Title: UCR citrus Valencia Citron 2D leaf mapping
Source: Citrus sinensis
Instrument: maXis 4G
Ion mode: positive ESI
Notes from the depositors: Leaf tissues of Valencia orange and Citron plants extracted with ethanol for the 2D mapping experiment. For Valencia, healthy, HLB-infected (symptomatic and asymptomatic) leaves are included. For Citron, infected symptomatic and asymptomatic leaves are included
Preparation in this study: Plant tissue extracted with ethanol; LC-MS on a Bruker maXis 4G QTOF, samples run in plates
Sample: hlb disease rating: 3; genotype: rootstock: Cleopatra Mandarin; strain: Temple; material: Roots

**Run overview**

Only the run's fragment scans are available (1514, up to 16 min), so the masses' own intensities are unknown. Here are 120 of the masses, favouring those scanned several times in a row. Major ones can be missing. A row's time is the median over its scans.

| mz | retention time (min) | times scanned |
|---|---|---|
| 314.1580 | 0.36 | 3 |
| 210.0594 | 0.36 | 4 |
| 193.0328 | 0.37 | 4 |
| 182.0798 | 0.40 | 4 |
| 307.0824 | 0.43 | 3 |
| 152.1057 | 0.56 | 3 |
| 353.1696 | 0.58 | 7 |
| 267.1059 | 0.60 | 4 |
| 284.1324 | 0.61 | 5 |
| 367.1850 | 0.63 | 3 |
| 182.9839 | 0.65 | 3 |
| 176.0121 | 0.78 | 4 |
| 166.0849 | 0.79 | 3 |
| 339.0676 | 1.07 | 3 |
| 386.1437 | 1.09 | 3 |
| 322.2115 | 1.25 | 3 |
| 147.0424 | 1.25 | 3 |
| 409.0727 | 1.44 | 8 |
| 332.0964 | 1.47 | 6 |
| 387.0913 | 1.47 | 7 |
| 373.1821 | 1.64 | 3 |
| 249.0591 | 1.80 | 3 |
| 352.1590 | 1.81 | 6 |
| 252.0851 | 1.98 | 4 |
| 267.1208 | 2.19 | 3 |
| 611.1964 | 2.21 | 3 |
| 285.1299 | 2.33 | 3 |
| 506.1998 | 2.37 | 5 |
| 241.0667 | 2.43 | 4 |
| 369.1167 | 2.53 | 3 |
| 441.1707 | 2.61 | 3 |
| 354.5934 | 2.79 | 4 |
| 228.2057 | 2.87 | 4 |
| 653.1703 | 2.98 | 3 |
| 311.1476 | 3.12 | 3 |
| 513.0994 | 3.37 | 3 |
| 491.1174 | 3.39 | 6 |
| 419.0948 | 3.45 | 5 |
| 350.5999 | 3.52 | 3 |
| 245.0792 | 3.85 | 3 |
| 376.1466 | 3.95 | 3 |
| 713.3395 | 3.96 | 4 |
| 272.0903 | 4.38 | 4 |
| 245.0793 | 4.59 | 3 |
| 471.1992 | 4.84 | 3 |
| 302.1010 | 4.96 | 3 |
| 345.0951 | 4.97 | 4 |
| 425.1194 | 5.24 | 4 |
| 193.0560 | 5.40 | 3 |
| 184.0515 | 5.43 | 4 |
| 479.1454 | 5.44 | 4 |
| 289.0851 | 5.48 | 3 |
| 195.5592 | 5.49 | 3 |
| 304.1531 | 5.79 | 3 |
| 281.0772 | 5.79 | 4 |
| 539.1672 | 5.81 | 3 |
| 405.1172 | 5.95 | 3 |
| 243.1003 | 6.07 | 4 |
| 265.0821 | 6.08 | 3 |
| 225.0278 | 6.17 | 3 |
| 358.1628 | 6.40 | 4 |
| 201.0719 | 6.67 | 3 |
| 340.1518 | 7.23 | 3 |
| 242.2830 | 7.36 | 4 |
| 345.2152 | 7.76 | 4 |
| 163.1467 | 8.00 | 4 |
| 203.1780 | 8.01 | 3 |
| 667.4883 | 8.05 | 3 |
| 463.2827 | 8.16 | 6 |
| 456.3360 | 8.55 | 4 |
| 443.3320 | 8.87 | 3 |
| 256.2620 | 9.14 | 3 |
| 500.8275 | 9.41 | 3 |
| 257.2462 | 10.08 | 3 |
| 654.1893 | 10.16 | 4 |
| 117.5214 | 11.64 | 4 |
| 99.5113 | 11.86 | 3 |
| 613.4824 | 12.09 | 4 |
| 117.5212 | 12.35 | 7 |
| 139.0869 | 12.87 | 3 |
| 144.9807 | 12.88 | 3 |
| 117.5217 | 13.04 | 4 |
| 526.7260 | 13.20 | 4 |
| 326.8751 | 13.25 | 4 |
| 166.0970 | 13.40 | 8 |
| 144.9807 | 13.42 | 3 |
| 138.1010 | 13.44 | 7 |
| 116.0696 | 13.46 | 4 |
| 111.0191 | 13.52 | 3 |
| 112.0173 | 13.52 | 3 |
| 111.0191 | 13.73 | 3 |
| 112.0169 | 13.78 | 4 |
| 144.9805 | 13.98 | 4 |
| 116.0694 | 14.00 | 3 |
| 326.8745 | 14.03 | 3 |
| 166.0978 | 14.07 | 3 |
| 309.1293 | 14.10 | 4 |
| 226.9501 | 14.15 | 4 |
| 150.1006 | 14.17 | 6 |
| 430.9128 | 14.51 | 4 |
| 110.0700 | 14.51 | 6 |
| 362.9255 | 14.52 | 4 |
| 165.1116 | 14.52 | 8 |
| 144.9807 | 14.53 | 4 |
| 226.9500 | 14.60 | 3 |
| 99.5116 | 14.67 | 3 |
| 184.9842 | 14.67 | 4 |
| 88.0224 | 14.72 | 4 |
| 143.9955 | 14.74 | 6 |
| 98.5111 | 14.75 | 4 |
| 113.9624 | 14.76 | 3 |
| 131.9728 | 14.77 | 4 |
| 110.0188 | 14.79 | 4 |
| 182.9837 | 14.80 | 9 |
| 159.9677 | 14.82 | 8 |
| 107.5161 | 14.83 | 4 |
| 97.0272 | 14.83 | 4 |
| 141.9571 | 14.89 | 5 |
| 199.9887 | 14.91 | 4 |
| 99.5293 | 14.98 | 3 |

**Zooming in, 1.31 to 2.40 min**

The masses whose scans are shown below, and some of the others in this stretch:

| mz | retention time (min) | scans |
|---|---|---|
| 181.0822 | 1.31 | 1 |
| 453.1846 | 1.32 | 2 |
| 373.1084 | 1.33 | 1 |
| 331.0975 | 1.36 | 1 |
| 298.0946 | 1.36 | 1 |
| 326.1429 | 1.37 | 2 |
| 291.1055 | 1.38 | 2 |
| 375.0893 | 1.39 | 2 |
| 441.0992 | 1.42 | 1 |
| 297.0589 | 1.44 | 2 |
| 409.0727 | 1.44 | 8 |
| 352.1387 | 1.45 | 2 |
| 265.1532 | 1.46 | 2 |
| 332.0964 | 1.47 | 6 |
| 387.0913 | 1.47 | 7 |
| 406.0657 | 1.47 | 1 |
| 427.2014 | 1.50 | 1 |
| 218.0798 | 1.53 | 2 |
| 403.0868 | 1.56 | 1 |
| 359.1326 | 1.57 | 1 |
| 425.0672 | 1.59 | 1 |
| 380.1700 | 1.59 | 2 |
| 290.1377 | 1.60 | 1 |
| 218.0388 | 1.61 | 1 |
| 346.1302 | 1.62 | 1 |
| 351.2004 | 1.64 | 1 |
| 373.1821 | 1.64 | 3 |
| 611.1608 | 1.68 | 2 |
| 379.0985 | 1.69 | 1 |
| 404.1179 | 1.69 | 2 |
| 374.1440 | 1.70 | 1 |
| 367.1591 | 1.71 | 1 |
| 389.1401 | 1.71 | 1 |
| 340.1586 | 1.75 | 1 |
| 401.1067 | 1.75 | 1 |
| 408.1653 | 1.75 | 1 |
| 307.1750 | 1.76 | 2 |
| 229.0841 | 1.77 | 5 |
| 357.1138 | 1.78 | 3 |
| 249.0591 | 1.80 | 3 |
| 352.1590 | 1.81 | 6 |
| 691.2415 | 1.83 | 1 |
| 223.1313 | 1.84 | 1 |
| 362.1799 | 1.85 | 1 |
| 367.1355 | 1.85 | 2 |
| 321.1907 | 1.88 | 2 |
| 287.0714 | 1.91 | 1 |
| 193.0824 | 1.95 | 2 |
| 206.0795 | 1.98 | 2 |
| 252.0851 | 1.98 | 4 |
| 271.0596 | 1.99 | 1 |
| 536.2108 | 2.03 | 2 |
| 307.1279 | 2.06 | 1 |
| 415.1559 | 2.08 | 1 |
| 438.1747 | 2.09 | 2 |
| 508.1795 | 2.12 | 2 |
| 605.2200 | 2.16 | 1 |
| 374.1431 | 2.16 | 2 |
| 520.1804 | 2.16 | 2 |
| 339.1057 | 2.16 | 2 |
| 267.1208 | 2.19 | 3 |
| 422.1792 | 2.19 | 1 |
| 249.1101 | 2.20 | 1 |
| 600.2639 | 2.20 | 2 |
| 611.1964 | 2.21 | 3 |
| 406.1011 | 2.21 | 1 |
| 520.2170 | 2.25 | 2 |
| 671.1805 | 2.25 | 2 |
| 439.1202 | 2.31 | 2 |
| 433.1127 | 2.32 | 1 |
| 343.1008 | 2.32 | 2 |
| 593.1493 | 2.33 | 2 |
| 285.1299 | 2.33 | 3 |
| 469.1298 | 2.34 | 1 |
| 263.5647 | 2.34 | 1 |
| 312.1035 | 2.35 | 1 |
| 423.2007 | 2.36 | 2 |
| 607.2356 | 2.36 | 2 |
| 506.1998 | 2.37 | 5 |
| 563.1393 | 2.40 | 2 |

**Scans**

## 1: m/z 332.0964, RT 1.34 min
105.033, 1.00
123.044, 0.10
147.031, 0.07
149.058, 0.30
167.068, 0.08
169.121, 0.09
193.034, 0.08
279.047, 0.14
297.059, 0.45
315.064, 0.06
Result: C13H18NO9+; most likely C13H14O9 as [M+NH4]+. No structure assigned. (p = 0.95).
Peak assignments: 105.033: C7H5O+ | 123.044: C7H7O2+ | 149.058: C9H9O2+ | 167.068: C9H11O3+ | 169.121: C10H17O2+ | 193.034: C6H9O7+ | 279.047: C13H11O7+ (loss of 2 H2O + NH3) | 297.059: C13H13O8+ (loss of H2O + NH3)
Candidates for C13H14O9 [M+NH4]+, with the chance of each: 2-benzoyloxy-3,4,5-trihydroxyhexanedioic acid, O=C(OC(C(=O)O)C(O)C(O)C(O)C(=O)O)c1ccccc1 50% | O=C(OC(C(O)C(=O)O)C(O)C(O)C(=O)O)c1ccccc1 (in silico) 4% | none of these 46%

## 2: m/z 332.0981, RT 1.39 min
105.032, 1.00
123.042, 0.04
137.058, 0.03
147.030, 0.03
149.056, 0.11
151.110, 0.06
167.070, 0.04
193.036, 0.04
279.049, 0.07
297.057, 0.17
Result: C13H18NO9+; most likely C13H14O9 as [M+NH4]+. No structure assigned. (p = 0.95).
Peak assignments: 105.032: C7H5O+ | 123.042: C7H7O2+ | 151.110: C10H15O+ | 167.070: C9H11O3+ | 279.049: C13H11O7+ (loss of 2 H2O + NH3) | 297.057: C13H13O8+ (loss of H2O + NH3)
Candidates for C13H14O9 [M+NH4]+, with the chance of each: 2-benzoyloxy-3,4,5-trihydroxyhexanedioic acid, O=C(OC(C(=O)O)C(O)C(O)C(O)C(=O)O)c1ccccc1 50% | O=C(OC(C(O)C(=O)O)C(O)C(O)C(=O)O)c1ccccc1 (in silico) 4% | none of these 46%

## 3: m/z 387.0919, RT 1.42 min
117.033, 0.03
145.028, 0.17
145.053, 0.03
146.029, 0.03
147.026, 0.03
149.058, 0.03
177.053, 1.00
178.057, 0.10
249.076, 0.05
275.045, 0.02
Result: C16H19O11+; most likely C16H18O11 as [M+H]+. No structure assigned. (p = 0.95).
Peak assignments: 145.028: C9H5O2+ | 177.053: C10H9O3+

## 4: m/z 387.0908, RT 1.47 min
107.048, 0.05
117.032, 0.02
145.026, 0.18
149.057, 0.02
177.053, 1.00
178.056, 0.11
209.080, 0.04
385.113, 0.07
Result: C16H19O11+; most likely C16H18O11 as [M+H]+. No structure assigned. (p = 0.97).
Peak assignments: 107.048: C7H7O+ | 145.026: C9H5O2+ | 177.053: C10H9O3+ | 209.080: C11H13O4+

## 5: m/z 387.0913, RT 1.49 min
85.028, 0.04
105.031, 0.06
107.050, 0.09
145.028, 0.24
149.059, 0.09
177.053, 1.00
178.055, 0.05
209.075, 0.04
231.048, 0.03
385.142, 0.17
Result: C16H19O11+; most likely C16H18O11 as [M+H]+. No structure assigned. (p = 0.91).
Peak assignments: 145.028: C9H5O2+ | 149.059: C9H9O2+ | 177.053: C10H9O3+

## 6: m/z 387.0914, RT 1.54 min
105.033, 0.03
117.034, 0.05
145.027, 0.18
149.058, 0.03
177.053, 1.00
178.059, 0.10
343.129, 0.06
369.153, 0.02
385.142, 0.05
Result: C16H19O11+; most likely C16H18O11 as [M+H]+. No structure assigned. (p = 0.95).
Peak assignments: 145.027: C9H5O2+ | 177.053: C10H9O3+

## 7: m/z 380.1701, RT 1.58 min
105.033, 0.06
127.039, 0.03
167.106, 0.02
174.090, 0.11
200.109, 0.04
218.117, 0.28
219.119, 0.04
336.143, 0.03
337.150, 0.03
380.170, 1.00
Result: C19H26NO7+; most likely C19H25NO7 as [M+H]+. No structure assigned. (p = 0.92).
Peak assignments: 105.033: C7H5O+ | 127.039: C6H7O3+ | 167.106: C10H15O2+ | 174.090: C11H12NO+ | 218.117: C13H16NO2+ | 336.143: C17H22NO6+ (loss of C2H4O) | 380.170: C19H26NO7+ precursor

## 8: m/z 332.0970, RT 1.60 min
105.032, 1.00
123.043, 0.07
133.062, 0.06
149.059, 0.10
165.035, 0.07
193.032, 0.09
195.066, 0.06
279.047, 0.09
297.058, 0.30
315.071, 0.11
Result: C13H18NO9+; most likely C13H14O9 as [M+NH4]+. No structure assigned. (p = 0.92).
Peak assignments: 105.032: C7H5O+ | 123.043: C7H7O2+ | 149.059: C9H9O2+ | 193.032: C6H9O7+ | 279.047: C13H11O7+ (loss of 2 H2O + NH3) | 297.058: C13H13O8+ (loss of H2O + NH3) | 315.071: C13H15O9+ (loss of NH3)
Candidates for C13H14O9 [M+NH4]+, with the chance of each: 2-benzoyloxy-3,4,5-trihydroxyhexanedioic acid, O=C(OC(C(=O)O)C(O)C(O)C(O)C(=O)O)c1ccccc1 50% | O=C(OC(C(O)C(=O)O)C(O)C(O)C(=O)O)c1ccccc1 (in silico) 4% | none of these 46%

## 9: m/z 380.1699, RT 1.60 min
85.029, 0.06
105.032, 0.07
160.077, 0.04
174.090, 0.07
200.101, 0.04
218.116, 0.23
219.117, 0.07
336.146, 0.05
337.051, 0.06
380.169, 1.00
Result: Tentative composition C19H26NO7+. A better scan would help confirm this.

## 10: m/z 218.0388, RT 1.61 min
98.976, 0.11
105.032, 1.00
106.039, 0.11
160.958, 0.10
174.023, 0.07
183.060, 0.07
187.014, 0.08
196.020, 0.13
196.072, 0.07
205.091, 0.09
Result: Formula candidates: C10H8N3OS+, score 0.12.

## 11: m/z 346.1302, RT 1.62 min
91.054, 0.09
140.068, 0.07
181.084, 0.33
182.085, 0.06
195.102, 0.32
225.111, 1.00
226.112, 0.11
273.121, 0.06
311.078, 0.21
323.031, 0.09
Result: Tentative composition C18H20NO6+. A better scan would help confirm this. (p = 0.79).
Peak assignments: 91.054: C7H7+ | 181.084: C10H13O3+ | 225.111: C12H17O4+

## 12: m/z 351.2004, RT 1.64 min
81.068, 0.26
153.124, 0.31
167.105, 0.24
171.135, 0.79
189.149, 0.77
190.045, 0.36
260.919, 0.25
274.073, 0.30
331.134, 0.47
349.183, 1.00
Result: Tentative composition C16H31O8+. A better scan would help confirm this.

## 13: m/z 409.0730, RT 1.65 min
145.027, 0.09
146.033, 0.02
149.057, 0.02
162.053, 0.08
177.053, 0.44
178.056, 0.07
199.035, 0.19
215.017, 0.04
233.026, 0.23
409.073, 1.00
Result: This mass peaks at the same time as that of scan 3, and together they fit one molecule, C16H18O11, as [M+H]+ there and [M+Na]+ here. Likely O-Feruloylgalactaric acid, COc1cc(C=CC(=O)OC(C(=O)O)C(O)C(O)C(O)C(=O)O)ccc1O (C16H18O11, [M+Na]+). (p = 0.85). Class: Organooxygen compounds.
Peak assignments: 145.027: C9H5O2+ | 177.053: C10H9O3+ feruloyl acylium | 199.035: C10H8NaO3+ | 215.017: C8H7O7+ | 409.073: C16H18NaO11+ precursor
Candidates for C16H18O11 [M+Na]+, with the chance of each: O-Feruloylgalactaric acid, COc1cc(C=CC(=O)OC(C(=O)O)C(O)C(O)C(O)C(=O)O)ccc1O 85% | none of these 15%

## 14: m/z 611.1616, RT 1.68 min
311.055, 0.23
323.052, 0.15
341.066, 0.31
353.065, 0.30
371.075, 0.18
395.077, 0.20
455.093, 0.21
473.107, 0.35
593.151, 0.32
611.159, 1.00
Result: Composition C27H31O16+; not identified further. (p = 1.00).
Peak assignments: 311.055: C17H11O6+ | 323.052: C18H11O6+ | 353.065: C19H13O7+ | 371.075: C19H15O8+ | 395.077: C14H19O13+ | 593.151: C27H29O15+ (loss of H2O) | 611.159: C27H31O16+ precursor

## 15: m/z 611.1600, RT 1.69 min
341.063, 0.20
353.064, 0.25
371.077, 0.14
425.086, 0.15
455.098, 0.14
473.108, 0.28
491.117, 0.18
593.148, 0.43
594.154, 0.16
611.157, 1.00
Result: Tentative composition C27H31O16+. A better scan would help confirm this. (p = 0.82).
Peak assignments: 341.063: C18H13O7+ | 353.064: C19H13O7+ | 425.086: C15H21O14+ | 455.098: C16H23O15+ | 491.117: C23H23O12+ | 593.148: C27H29O15+ (loss of H2O) | 611.157: C27H31O16+ precursor

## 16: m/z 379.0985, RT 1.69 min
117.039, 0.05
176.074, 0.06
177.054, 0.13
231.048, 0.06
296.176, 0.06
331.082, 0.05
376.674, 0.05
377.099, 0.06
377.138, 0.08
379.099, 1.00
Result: Tentative composition C16H20NaO9+. Another ion of the same compound would help confirm this.

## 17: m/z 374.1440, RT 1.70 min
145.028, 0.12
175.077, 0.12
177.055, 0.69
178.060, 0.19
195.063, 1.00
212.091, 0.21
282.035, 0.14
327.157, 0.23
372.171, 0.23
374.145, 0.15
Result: Tentative composition C16H24NO9+. (p = 0.80).
Peak assignments: 145.028: C9H5O2+ | 195.063: C10H11O4+ | 212.091: C10H14NO4+ | 374.145: C16H24NO9+ precursor

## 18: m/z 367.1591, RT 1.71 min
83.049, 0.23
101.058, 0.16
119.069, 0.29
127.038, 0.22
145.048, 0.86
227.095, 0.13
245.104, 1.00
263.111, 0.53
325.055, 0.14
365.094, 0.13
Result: Tentative composition C15H27O10+. (p = 0.56).
Peak assignments: 83.049: C5H7O+ | 101.058: C5H9O2+ | 119.069: C5H11O3+ | 127.038: C6H7O3+ | 145.048: C6H9O4+ | 263.111: C11H19O7+

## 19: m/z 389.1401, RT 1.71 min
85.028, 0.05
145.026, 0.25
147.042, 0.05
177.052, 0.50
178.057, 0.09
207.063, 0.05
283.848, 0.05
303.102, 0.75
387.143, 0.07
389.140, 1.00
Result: C15H26NaO10+; most likely C15H26O10 as [M+Na]+. No structure assigned. A better scan would help confirm this. (p = 0.75).
Peak assignments: 85.028: C4H5O2+ | 147.042: C9H7O2+ | 303.102: C11H20NaO8+ (loss of C4H6O2) | 389.140: C15H26NaO10+ precursor

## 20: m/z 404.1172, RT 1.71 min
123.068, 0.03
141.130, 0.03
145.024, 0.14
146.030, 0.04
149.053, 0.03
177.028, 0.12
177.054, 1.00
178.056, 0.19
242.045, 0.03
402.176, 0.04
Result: Likely O-Feruloylgalactaric acid, COc1cc(C=CC(=O)OC(C(=O)O)C(O)C(O)C(O)C(=O)O)ccc1O or a close isomer (C16H18O11, [M+NH4]+). Another ion of the same compound would help confirm this. (p = 0.82).
Peak assignments: 177.054: C10H9O3+

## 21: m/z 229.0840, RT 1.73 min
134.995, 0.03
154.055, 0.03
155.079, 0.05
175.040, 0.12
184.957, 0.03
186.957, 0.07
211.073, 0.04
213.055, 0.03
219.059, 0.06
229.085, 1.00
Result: Composition C14H13O3+; not identified further. A better scan would help confirm this.

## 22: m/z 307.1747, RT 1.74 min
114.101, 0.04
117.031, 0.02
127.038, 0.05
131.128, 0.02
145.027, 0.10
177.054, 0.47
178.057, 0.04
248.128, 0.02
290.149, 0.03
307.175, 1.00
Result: Likely Feruloyl agmatine, COc1cc(C=CC(=O)NCCCCNC(=N)N)ccc1O (C15H22N4O3, [M+H]+). (p = 0.85). Class: Cinnamic acids and derivatives.
Peak assignments: 114.101: C5H12N3+ (piece *CCCCNC(=N)N) | 127.038: C6H7O3+ | 145.027: C9H5O2+ | 177.054: C10H9O3+ feruloyl acylium | 248.128: C14H18NO3+ (piece *CCCCNC(=O)C=Cc1ccc(O)c(OC)c1) | 290.149: C15H20N3O3+ (loss of NH3) | 307.175: C15H23N4O3+ precursor
Candidates for C15H22N4O3 [M+H]+, with the chance of each: Feruloyl agmatine, COc1cc(C=CC(=O)NCCCCNC(=N)N)ccc1O 85% | none of these 15%

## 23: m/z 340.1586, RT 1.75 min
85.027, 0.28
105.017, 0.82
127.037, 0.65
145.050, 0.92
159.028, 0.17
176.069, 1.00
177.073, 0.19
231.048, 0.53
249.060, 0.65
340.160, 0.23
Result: Low-mass fragments fit 105.017 C3H5O4+.

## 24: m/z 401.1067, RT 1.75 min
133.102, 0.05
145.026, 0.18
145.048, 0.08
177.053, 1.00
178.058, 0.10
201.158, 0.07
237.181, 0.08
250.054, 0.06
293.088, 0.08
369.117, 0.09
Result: C17H21O11+; most likely C17H20O11 as [M+H]+. No structure assigned. A better scan would help confirm this. (p = 0.90).
Peak assignments: 145.026: C9H5O2+ | 145.048: C6H9O4+ | 177.053: C10H9O3+

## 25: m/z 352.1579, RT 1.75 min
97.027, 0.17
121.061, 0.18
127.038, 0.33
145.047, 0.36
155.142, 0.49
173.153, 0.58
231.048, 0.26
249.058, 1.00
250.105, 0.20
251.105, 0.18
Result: Composition C14H26NO9+; not identified further. A better scan would help confirm this. (p = 0.97).
Peak assignments: 97.027: C5H5O2+ | 127.038: C6H7O3+ | 155.142: C10H19O+ | 173.153: C10H21O2+ | 249.058: C9H13O8+ | 250.105: C13H16NO4+

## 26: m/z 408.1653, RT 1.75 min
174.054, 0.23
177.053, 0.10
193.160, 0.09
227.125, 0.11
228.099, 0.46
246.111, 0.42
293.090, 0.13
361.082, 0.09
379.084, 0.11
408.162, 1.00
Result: Tentative composition C20H26NO8+. (p = 0.56).
Peak assignments: 174.054: C10H8NO2+ | 177.053: C10H9O3+ | 227.125: C12H19O4+ | 228.099: C14H14NO2+ | 246.111: C14H16NO3+ | 408.162: C20H26NO8+ precursor

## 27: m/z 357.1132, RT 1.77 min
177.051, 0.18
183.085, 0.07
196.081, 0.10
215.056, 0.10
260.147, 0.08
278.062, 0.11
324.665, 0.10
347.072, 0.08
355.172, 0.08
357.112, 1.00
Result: Composition C14H22NaO9+; not identified further. A better scan would help confirm this.

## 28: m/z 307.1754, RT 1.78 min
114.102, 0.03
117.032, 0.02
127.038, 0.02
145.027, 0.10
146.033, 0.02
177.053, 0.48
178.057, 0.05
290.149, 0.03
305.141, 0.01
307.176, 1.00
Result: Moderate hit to Feruloyl agmatine, COc1cc(C=CC(=O)NCCCCN=C(N)N)ccc1O; C15H22N4O3 as [M+H]+. The formula is firmer than the structure.
Peak assignments: 114.102: C5H12N3+ | 117.032: C8H5O+ | 145.027: C9H5O2+ | 177.053: C10H9O3+ | 290.149: C15H20N3O3+ (loss of NH3) | 307.176: C15H23N4O3+ precursor

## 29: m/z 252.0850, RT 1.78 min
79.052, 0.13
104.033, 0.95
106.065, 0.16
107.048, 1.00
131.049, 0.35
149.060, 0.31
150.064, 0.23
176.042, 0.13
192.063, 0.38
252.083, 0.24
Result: C12H14NO5+; most likely C12H13NO5 as [M+H]+. No structure assigned. (p = 0.93).
Peak assignments: 104.033: C3H6NO3+ | 106.065: C7H8N+ | 107.048: C7H7O+ | 131.049: C9H7O+ | 149.060: C9H9O2+ | 192.063: C10H10NO3+ (loss of C2H4O2) | 252.083: C12H14NO5+ precursor
Candidates for C12H13NO5 [M+H]+, with the chance of each: O=C(O)CC(=O)NC(CC(=O)O)c1ccccc1 (in silico) 21% | none of these 79%

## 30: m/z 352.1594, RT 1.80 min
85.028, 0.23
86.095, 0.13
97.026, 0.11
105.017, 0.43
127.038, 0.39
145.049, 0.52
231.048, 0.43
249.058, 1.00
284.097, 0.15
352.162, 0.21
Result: C14H26NO9+; most likely C14H22O9 as [M+NH4]+. No structure assigned. (p = 0.96).
Peak assignments: 85.028: C4H5O2+ | 105.017: C3H5O4+ | 127.038: C6H7O3+ | 145.049: C6H9O4+ | 249.058: C9H13O8+ | 284.097: C9H18NO9+ (loss of C5H8)
Candidates for C14H22O9 [M+NH4]+, with the chance of each: CC(C)=CCOC1OC(COC(=O)CC(=O)O)C(O)C(O)C1O (in silico) 8% | C=CC(C)(C)OC1OC(COC(=O)CC(=O)O)C(O)C(O)C1O (in silico) 3% | none of these 89%

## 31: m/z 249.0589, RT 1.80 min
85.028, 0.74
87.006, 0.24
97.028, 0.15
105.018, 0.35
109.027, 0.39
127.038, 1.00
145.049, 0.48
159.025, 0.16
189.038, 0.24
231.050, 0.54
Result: [M+H-H2O]+ of C9H14O9; a weak lead is O=C(O)CC(=O)OCC1OC(O)C(O)C(O)C1O or something close to it. A better scan would help confirm this. (p = 0.57).
Peak assignments: 85.028: C4H5O2+ | 87.006: C3H3O3+ | 97.028: C5H5O2+ | 105.018: C3H5O4+ | 109.027: C6H5O2+ | 127.038: C6H7O3+ | 145.049: C6H9O4+ | 189.038: C7H9O6+ (loss of C2H4O2)

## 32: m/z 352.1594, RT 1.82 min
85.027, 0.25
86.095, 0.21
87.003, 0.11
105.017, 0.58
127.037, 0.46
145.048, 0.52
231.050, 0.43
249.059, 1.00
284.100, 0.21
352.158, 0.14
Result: Composition C14H26NO9+; not identified further. (p = 0.99).
Peak assignments: 85.027: C4H5O2+ | 105.017: C3H5O4+ | 127.037: C6H7O3+ | 145.048: C6H9O4+ | 249.059: C9H13O8+ | 352.158: C14H26NO9+ precursor

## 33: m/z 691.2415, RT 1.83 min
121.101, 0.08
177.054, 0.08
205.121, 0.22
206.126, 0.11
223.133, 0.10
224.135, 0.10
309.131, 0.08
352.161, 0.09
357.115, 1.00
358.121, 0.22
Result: Comes out with scan 30, and together they fit one molecule, C14H22O9, as [M+NH4]+ there and [2M+Na]+ here. The ion is then C28H44NaO18+.
Peak assignments: 121.101: C9H13+ | 177.054: C10H9O3+ | 205.121: C13H17O2+ | 223.133: C13H19O3+

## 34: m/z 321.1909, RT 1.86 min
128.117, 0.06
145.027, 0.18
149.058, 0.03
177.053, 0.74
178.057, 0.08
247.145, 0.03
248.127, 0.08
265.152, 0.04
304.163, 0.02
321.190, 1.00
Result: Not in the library, but it fragments like Feruloyl agmatine (COc1cc(C=CC(=O)NCCCCN=C(N)N)ccc1O) offset by +14.0157 = +CH2. That gives C16H24N4O3 ([M+H]+). The formula is firmer than the structure.
Peak assignments: 128.117: C6H14N3+ | 145.027: C9H5O2+ | 149.058: C9H9O2+ | 177.053: C10H9O3+ | 248.127: C14H18NO3+ (loss of C2H7N3) | 304.163: C16H22N3O3+ (loss of NH3) | 321.190: C16H25N4O3+ precursor

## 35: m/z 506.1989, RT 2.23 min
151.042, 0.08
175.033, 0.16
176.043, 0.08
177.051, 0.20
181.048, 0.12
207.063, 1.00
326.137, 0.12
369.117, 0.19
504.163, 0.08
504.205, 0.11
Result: C25H32NO10+; most likely C25H31NO10 as [M+H]+. No structure assigned. A better scan would help confirm this. (p = 0.76).
Peak assignments: 181.048: C9H9O4+ | 207.063: C11H11O4+ | 326.137: C19H20NO4+ | 369.117: C17H21O9+

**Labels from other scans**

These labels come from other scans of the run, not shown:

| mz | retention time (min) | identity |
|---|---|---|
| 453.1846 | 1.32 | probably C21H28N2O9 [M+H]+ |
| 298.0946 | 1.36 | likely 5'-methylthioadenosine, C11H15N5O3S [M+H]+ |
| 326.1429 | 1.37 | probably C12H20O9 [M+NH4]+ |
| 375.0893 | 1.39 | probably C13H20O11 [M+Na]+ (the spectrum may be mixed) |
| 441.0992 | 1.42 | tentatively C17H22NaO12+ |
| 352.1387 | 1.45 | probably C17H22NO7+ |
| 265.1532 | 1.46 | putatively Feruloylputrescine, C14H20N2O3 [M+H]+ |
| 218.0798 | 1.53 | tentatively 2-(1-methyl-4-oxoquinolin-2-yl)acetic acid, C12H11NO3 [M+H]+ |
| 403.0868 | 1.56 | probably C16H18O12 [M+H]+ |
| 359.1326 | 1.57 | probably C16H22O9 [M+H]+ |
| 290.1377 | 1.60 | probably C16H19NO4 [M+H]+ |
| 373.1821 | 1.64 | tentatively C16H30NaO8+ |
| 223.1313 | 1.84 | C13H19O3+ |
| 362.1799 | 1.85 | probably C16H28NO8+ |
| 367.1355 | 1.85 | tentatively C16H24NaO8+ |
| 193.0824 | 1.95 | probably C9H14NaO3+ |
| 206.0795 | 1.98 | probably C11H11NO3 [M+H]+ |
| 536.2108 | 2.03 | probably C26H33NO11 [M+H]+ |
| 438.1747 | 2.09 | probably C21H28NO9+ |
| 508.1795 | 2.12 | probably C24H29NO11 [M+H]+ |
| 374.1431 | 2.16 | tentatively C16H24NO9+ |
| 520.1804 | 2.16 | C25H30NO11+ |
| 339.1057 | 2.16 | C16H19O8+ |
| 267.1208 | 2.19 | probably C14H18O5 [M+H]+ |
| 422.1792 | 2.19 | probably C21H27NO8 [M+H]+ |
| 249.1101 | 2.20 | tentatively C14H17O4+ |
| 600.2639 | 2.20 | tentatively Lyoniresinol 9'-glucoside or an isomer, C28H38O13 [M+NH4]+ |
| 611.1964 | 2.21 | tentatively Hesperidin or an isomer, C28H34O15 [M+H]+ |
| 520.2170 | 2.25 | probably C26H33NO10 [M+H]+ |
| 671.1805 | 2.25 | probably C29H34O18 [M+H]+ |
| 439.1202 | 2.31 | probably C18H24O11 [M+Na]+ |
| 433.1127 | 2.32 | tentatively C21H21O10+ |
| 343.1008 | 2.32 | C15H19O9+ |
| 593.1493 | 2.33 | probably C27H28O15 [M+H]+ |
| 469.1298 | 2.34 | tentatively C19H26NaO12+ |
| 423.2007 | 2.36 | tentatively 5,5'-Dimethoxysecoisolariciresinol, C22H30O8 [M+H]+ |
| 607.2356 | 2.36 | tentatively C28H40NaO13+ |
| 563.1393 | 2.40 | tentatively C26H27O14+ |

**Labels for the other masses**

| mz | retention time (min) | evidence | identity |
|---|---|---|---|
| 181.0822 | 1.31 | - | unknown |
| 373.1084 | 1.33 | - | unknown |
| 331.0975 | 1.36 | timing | probably [M+Na]+ of the molecule that gives 326.1429 (C12H20O9) |
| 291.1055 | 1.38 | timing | probably [M+H-H2O]+ of the molecule that gives 326.1429 (C12H20O9) |
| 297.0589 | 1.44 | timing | probably [M+H-H2O]+ of the molecule that gives 332.0964 (C13H14O9) |
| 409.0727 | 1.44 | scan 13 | likely O-Feruloylgalactaric acid, C16H18O11 [M+Na]+ |
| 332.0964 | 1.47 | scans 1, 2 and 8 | probably C13H14O9 [M+NH4]+ |
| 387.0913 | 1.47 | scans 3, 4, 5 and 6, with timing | probably [M+H]+ of the molecule that gives 409.0727 (likely O-Feruloylgalactaric acid) |
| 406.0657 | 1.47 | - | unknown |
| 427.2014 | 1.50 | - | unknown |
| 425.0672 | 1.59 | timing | probably [M+Na]+ of the molecule that gives 403.0868 (C16H18O12) |
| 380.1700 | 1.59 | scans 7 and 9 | probably C19H25NO7 [M+H]+ |
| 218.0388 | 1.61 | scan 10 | unknown |
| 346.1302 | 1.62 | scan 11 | tentatively C18H20NO6+ |
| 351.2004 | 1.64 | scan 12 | tentatively C16H31O8+ |
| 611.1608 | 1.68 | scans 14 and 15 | C27H31O16+ |
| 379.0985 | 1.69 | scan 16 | tentatively C16H20NaO9+ |
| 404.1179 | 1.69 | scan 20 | likely O-Feruloylgalactaric acid or an isomer, C16H18O11 [M+NH4]+ |
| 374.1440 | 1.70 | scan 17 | tentatively C16H24NO9+ |
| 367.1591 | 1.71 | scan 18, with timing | probably [M+H]+ of the molecule that gives 389.1401 (C15H26O10) |
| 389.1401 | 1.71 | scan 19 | probably C15H26O10 [M+Na]+ |
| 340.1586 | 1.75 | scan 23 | unknown |
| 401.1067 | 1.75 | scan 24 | probably C17H20O11 [M+H]+ |
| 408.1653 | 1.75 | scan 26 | tentatively C20H26NO8+ |
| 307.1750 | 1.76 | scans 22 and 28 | likely Feruloyl agmatine, C15H22N4O3 [M+H]+ |
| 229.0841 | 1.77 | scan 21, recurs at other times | probably C14H13O3+ (perhaps background, or a peak's tail) |
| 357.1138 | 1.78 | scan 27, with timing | probably [M+Na]+ of the molecule that gives 352.1590 (C14H22O9) |
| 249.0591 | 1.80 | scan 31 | tentatively O=C(O)CC(=O)OCC1OC(O)C(O)C(O)C1O or an isomer, C9H14O9 [M+H-H2O]+ |
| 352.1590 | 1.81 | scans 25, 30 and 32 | probably C14H22O9 [M+NH4]+ |
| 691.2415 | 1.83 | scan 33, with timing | probably [2M+Na]+ of the molecule that gives 352.1590 (C14H22O9) |
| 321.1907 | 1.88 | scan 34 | probably C16H24N4O3 [M+H]+ |
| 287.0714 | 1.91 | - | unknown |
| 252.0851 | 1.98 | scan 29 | probably C12H13NO5 [M+H]+ |
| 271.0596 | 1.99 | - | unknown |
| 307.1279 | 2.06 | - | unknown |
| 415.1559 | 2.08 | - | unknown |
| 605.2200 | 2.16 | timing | probably [M+Na]+ of the molecule that gives 600.2639 (tentatively Lyoniresinol 9'-glucoside or an isomer) |
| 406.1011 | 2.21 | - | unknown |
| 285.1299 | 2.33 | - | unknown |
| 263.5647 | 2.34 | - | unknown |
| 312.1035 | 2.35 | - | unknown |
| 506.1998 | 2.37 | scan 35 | probably C25H31NO10 [M+H]+ |

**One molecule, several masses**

- At 1.37 min, 3 masses probably come from one molecule, C12H20O9: 326.1429 [M+NH4]+, 331.0975 [M+Na]+ and 291.1055 [M+H-H2O]+.
- At 1.44 min, 2 masses probably come from one molecule, likely O-Feruloylgalactaric acid (C16H18O11): 409.0727 [M+Na]+ and 387.0913 [M+H]+.
- At 1.47 min, 2 masses probably come from one molecule, C13H14O9: 332.0964 [M+NH4]+ and 297.0589 [M+H-H2O]+.
- At 1.56 min, 2 masses probably come from one molecule, C16H18O12: 403.0868 [M+H]+ and 425.0672 [M+Na]+.
- At 1.71 min, 2 masses probably come from one molecule, C15H26O10: 389.1401 [M+Na]+ and 367.1591 [M+H]+.
- At 1.81 min, 3 masses probably come from one molecule, C14H22O9: 352.1590 [M+NH4]+, 357.1138 [M+Na]+ and 691.2415 [2M+Na]+.
- At 2.20 min, 2 masses probably come from one molecule, tentatively Lyoniresinol 9'-glucoside or an isomer (C28H38O13): 600.2639 [M+NH4]+ and 605.2200 [M+Na]+.